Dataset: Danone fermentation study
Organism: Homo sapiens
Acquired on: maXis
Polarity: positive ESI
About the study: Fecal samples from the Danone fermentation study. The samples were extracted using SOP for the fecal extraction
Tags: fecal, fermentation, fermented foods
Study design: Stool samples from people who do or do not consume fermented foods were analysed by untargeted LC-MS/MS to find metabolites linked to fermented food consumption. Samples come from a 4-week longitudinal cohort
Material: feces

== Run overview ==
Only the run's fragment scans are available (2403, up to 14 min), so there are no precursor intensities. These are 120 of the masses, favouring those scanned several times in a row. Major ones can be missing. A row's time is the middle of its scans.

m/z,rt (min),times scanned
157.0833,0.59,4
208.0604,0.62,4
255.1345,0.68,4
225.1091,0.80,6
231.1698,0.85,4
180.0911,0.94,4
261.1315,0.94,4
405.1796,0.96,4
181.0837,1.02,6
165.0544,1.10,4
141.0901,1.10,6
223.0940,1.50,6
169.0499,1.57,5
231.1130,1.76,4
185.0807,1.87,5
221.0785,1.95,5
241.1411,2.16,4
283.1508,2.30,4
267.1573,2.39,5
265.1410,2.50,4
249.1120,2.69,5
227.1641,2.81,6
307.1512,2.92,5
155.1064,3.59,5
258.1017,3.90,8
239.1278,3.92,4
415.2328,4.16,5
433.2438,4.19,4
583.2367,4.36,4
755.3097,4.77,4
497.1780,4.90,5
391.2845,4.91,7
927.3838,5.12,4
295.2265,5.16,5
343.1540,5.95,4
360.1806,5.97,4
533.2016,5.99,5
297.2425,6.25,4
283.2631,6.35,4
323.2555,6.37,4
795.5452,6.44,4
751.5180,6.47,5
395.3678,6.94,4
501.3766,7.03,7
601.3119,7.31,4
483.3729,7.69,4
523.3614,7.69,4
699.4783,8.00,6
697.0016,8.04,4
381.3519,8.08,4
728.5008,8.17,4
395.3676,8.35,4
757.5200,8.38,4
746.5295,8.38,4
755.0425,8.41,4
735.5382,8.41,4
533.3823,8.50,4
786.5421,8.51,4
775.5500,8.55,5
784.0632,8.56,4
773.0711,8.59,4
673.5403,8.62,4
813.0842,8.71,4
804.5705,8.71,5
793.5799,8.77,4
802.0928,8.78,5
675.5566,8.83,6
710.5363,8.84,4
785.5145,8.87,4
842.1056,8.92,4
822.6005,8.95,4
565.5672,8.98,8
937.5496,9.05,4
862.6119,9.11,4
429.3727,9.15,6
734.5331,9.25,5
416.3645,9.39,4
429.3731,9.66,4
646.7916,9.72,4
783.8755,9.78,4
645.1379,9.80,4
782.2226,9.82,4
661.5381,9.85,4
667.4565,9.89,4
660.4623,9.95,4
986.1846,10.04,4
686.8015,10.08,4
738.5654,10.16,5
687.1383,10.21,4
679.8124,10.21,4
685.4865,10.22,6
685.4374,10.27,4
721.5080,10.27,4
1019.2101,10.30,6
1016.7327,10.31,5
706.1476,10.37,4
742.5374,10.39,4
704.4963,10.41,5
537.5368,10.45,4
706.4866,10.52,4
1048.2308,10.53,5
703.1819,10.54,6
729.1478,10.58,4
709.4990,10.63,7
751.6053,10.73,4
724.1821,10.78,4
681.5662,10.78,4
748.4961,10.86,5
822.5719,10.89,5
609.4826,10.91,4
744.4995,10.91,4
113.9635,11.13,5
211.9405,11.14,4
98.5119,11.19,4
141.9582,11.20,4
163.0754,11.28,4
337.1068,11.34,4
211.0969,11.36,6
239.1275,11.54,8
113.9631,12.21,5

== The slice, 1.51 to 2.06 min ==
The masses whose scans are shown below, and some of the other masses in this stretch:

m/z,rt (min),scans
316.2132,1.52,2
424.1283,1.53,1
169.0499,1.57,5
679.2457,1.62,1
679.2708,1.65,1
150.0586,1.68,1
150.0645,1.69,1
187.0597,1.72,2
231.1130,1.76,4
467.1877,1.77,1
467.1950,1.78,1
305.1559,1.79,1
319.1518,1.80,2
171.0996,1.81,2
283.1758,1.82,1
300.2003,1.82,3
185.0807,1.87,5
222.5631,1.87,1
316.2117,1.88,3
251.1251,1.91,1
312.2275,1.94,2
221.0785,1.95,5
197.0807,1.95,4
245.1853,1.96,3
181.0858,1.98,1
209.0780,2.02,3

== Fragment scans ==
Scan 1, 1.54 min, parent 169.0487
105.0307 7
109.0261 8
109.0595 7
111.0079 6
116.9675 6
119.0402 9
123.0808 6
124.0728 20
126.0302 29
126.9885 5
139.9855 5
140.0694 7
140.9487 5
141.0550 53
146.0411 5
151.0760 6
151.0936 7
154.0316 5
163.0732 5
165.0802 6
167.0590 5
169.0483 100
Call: The ion is C8H9O4+. This scan alone may not settle the call.

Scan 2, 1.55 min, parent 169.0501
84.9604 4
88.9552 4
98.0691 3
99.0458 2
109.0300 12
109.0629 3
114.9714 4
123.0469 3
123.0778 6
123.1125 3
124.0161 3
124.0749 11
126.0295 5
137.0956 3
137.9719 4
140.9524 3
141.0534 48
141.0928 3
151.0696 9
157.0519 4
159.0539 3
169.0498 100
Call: Mass differences fit C2H4O2 to 109.0300. The ion is C8H9O4+. This scan alone may not settle the call.

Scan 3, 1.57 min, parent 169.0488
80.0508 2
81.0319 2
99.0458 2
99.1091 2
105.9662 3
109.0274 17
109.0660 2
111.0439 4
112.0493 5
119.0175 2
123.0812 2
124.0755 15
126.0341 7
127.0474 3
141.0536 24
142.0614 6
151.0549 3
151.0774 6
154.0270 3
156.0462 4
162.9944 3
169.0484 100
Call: Mass differences fit CO to 141.0536, C2H4O2 to 109.0274. The ion is C8H9O4+. This scan alone may not settle the call.

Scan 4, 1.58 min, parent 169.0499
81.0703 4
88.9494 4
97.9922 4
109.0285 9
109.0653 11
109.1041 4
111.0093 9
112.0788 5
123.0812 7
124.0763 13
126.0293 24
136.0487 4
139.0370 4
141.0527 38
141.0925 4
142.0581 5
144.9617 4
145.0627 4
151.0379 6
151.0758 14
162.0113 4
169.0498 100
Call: Mass differences fit C2H4O2 to 109.0285. Likely formula C8H8O4 ([M+H]+, ion C8H9O4+).

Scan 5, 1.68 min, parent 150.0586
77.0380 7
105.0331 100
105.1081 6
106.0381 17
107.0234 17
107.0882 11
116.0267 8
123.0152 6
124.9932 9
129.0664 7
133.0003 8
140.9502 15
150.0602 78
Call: Ion formula probably C5H12NO2S+. This scan alone may not settle the call.

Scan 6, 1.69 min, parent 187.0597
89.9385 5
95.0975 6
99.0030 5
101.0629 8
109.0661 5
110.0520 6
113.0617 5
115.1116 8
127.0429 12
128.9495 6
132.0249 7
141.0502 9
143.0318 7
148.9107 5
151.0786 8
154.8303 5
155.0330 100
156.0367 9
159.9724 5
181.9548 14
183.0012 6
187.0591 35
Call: Mass differences fit CH4O to 155.0330. Likely formula C8H10O5 ([M+H]+, ion C8H11O5+). This scan alone may not settle the call.
Chance of each structure for C8H10O5 [M+H]+: 5,6-dimethoxybenzene-1,2,4-triol, COc1c(O)cc(O)c(O)c1OC 0.07; 3,6-dimethoxybenzene-1,2,4-triol, COc1cc(O)c(OC)c(O)c1O (in silico) 0.06; 2,4-dimethoxybenzene-1,3,5-triol, COc1c(O)cc(O)c(OC)c1O 0.03; 4R-Talactone B, COC(=O)CC1=C(O)C(=O)OC1C 0.03; not listed 0.81

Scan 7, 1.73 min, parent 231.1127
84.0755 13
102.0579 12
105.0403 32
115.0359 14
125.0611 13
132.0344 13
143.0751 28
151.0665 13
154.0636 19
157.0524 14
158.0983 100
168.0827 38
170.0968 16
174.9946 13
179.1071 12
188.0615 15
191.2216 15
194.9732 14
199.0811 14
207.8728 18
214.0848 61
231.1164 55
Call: Small ions: 170.0968 C12H12N+.

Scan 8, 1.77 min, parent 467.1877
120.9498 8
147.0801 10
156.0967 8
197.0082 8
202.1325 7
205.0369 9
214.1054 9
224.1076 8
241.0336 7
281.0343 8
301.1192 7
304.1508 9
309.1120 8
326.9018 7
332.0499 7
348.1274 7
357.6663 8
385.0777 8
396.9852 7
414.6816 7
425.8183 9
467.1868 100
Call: Ion formula probably C21H32NaO10+. This scan alone may not settle the call.

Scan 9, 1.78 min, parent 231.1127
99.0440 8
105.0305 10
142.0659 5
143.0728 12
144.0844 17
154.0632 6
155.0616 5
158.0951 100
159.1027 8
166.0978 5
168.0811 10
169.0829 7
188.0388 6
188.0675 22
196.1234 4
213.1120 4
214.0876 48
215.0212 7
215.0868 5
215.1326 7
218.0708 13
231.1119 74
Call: The ion is C13H15N2O2+.

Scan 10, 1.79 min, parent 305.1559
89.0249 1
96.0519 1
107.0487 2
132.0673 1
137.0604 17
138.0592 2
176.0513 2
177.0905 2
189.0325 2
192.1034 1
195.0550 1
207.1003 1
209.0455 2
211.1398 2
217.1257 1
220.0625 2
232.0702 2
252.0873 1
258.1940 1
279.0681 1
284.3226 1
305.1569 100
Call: [M+Na]+ of C12H26O7; a weak lead is Hexaethylene glycol, OCCOCCOCCOCCOCCOCCO or something close to it. This ion alone may not settle the call.

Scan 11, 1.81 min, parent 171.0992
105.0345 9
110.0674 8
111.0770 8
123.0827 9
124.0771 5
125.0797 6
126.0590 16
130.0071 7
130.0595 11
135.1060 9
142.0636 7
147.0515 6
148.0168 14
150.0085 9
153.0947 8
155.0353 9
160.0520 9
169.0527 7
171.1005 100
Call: Mass differences fit C2H4O2 to 111.0770. Ion formula probably C7H16NaO3+. This scan alone may not settle the call.

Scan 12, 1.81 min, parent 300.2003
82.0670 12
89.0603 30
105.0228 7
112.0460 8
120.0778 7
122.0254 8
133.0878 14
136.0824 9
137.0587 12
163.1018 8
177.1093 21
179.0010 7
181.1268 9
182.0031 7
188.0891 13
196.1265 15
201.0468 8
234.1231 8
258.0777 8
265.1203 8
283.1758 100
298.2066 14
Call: Elutes with scan 10, and the two masses fit one molecule, C12H26O7, as [M+Na]+ there and [M+NH4]+ here. Tentatively Hexaethylene glycol, OCCOCCOCCOCCOCCOCCO (C12H26O7, [M+NH4]+). This scan alone may not settle the call.
Chance of each structure for C12H26O7 [M+NH4]+: Hexaethylene glycol, OCCOCCOCCOCCOCCOCCO 0.53; not listed 0.47

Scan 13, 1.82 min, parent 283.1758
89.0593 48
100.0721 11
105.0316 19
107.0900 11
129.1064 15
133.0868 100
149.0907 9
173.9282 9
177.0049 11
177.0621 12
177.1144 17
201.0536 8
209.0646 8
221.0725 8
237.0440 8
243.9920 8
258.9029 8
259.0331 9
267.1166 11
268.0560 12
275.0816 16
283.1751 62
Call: Tentatively Hexaethylene glycol, OCCOCCOCCOCCOCCOCCO (C12H26O7, [M+H]+). This scan alone may not settle the call.
Chance of each structure for C12H26O7 [M+H]+: Hexaethylene glycol, OCCOCCOCCOCCOCCOCCO 0.54; not listed 0.46

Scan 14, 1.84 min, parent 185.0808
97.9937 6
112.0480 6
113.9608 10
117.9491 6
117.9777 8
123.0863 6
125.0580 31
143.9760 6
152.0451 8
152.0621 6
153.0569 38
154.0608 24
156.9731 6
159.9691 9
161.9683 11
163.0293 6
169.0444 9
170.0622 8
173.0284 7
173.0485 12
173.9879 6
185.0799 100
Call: The ion is C9H13O4+.

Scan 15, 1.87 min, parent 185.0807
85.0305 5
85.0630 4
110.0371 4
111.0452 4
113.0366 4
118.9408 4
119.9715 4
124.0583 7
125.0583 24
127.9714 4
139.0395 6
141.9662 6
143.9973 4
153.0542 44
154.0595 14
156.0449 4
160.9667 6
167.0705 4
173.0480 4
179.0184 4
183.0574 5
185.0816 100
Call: Mass differences fit CH4O to 153.0542, C2H6O to 139.0395. Likely formula C9H12O4 ([M+H]+, ion C9H13O4+).

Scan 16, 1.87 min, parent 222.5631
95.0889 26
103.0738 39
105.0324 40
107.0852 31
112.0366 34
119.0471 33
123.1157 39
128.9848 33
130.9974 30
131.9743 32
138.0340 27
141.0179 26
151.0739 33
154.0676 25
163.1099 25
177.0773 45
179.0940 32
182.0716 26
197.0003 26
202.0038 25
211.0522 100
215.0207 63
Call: No annotation.

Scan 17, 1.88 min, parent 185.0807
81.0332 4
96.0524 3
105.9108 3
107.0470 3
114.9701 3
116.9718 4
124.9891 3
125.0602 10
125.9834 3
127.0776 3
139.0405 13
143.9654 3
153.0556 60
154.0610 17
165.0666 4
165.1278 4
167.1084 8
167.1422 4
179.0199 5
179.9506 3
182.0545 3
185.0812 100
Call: Mass differences fit CH4O to 153.0556, C2H4O2 to 125.0602. Likely formula C9H12O4 ([M+H]+, ion C9H13O4+).

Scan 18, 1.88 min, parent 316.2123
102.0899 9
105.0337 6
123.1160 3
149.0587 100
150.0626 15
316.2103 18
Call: Ion formula probably C16H30NO5+. This scan alone may not settle the call.

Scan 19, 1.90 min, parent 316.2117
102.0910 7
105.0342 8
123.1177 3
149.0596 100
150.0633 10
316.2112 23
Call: Ion formula probably C16H30NO5+. This scan alone may not settle the call.

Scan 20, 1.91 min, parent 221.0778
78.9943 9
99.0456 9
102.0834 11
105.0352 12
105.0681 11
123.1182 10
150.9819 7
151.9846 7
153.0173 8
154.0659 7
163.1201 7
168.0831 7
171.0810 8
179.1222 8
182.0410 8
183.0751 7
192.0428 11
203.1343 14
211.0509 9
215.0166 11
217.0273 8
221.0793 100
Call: Ion formula probably C10H14NaO4+. This scan alone may not settle the call.

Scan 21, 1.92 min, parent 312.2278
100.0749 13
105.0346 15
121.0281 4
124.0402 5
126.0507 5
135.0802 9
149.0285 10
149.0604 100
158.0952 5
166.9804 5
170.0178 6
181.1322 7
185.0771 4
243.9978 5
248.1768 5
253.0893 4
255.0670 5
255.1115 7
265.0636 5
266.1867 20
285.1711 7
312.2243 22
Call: Mass differences fit C2H6O to 266.1867. Small ions: 135.0802 C9H11O+.

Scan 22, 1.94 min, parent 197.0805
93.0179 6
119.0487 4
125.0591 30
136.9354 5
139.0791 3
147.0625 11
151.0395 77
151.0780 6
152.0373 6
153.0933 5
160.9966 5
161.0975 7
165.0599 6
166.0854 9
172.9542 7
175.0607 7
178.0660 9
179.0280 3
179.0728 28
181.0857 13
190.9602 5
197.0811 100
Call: Mass differences fit C2H6O to 151.0395. Likely formula C10H12O4 ([M+H]+, ion C10H13O4+). Likely class: Organooxygen compounds. This scan alone may not settle the call.
Chance of each structure for C10H12O4 [M+H]+: beta-Hydroxypropiovanillone, COc1cc(C(=O)CCO)ccc1O 0.11; not listed 0.89

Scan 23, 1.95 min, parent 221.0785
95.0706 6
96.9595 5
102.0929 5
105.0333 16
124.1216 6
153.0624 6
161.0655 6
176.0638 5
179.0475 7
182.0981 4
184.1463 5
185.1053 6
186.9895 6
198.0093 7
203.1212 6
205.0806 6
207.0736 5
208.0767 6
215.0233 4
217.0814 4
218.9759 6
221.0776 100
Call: Ion formula probably C10H14NaO4+.

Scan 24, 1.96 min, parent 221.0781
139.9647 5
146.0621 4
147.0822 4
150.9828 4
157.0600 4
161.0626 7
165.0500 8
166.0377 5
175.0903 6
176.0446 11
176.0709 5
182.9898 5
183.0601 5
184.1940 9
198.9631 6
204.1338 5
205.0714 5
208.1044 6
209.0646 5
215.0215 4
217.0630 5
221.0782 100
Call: Ion formula probably C10H14NaO4+. This scan alone may not settle the call.

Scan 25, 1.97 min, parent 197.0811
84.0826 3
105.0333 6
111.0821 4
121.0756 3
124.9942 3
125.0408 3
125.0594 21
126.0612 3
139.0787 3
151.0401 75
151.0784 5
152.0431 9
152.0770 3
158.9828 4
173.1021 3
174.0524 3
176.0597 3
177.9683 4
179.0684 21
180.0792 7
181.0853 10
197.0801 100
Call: Mass differences fit C2H6O to 151.0401. The ion is C10H13O4+. This scan alone may not settle the call.

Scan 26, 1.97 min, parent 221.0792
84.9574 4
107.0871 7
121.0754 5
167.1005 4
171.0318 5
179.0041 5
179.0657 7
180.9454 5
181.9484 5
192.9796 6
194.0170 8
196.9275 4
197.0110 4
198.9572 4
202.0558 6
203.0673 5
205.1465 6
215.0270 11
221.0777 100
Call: Ion formula probably C10H14NaO4+. This scan alone may not settle the call.

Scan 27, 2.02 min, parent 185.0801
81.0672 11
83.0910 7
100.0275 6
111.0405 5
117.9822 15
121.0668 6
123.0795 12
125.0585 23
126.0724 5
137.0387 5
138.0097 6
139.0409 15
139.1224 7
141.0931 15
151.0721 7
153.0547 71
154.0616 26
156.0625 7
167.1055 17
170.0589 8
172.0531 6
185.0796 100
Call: Mass differences fit CH4O to 153.0547, C2H4O2 to 125.0585. The ion is C9H13O4+. This scan alone may not settle the call.

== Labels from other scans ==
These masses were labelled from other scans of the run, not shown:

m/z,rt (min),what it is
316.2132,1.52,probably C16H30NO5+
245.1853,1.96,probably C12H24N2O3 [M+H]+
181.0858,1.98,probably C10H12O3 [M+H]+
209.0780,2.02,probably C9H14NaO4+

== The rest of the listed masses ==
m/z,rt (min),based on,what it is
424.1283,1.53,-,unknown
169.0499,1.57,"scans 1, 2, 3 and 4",probably C8H8O4 [M+H]+
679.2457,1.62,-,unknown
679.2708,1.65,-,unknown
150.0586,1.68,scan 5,tentatively C5H12NO2S+
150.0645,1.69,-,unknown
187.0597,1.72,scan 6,probably C8H10O5 [M+H]+
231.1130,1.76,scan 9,probably C13H15N2O2+
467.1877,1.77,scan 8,tentatively C21H32NaO10+
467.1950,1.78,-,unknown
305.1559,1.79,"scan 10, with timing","probably [M+Na]+ of the molecule that gives 300.2003 (tentatively Hexaethylene glycol), usually a lab contaminant"
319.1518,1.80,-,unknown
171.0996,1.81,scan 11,tentatively C7H16NaO3+
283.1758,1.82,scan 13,"tentatively Hexaethylene glycol, C12H26O7 [M+H]+, usually a lab contaminant"
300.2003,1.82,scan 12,"tentatively Hexaethylene glycol, C12H26O7 [M+NH4]+, usually a lab contaminant"
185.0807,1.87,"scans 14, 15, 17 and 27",probably C9H12O4 [M+H]+
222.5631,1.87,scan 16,unknown
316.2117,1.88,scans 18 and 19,tentatively C16H30NO5+
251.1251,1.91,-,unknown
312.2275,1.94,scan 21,unknown
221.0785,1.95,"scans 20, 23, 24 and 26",tentatively C10H14NaO4+
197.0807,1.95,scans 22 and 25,probably C10H12O4 [M+H]+

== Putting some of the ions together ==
- At 1.82 min, 2 masses probably come from one molecule, tentatively Hexaethylene glycol (C12H26O7), usually a lab contaminant: 300.2003 [M+NH4]+ and 305.1559 [M+Na]+.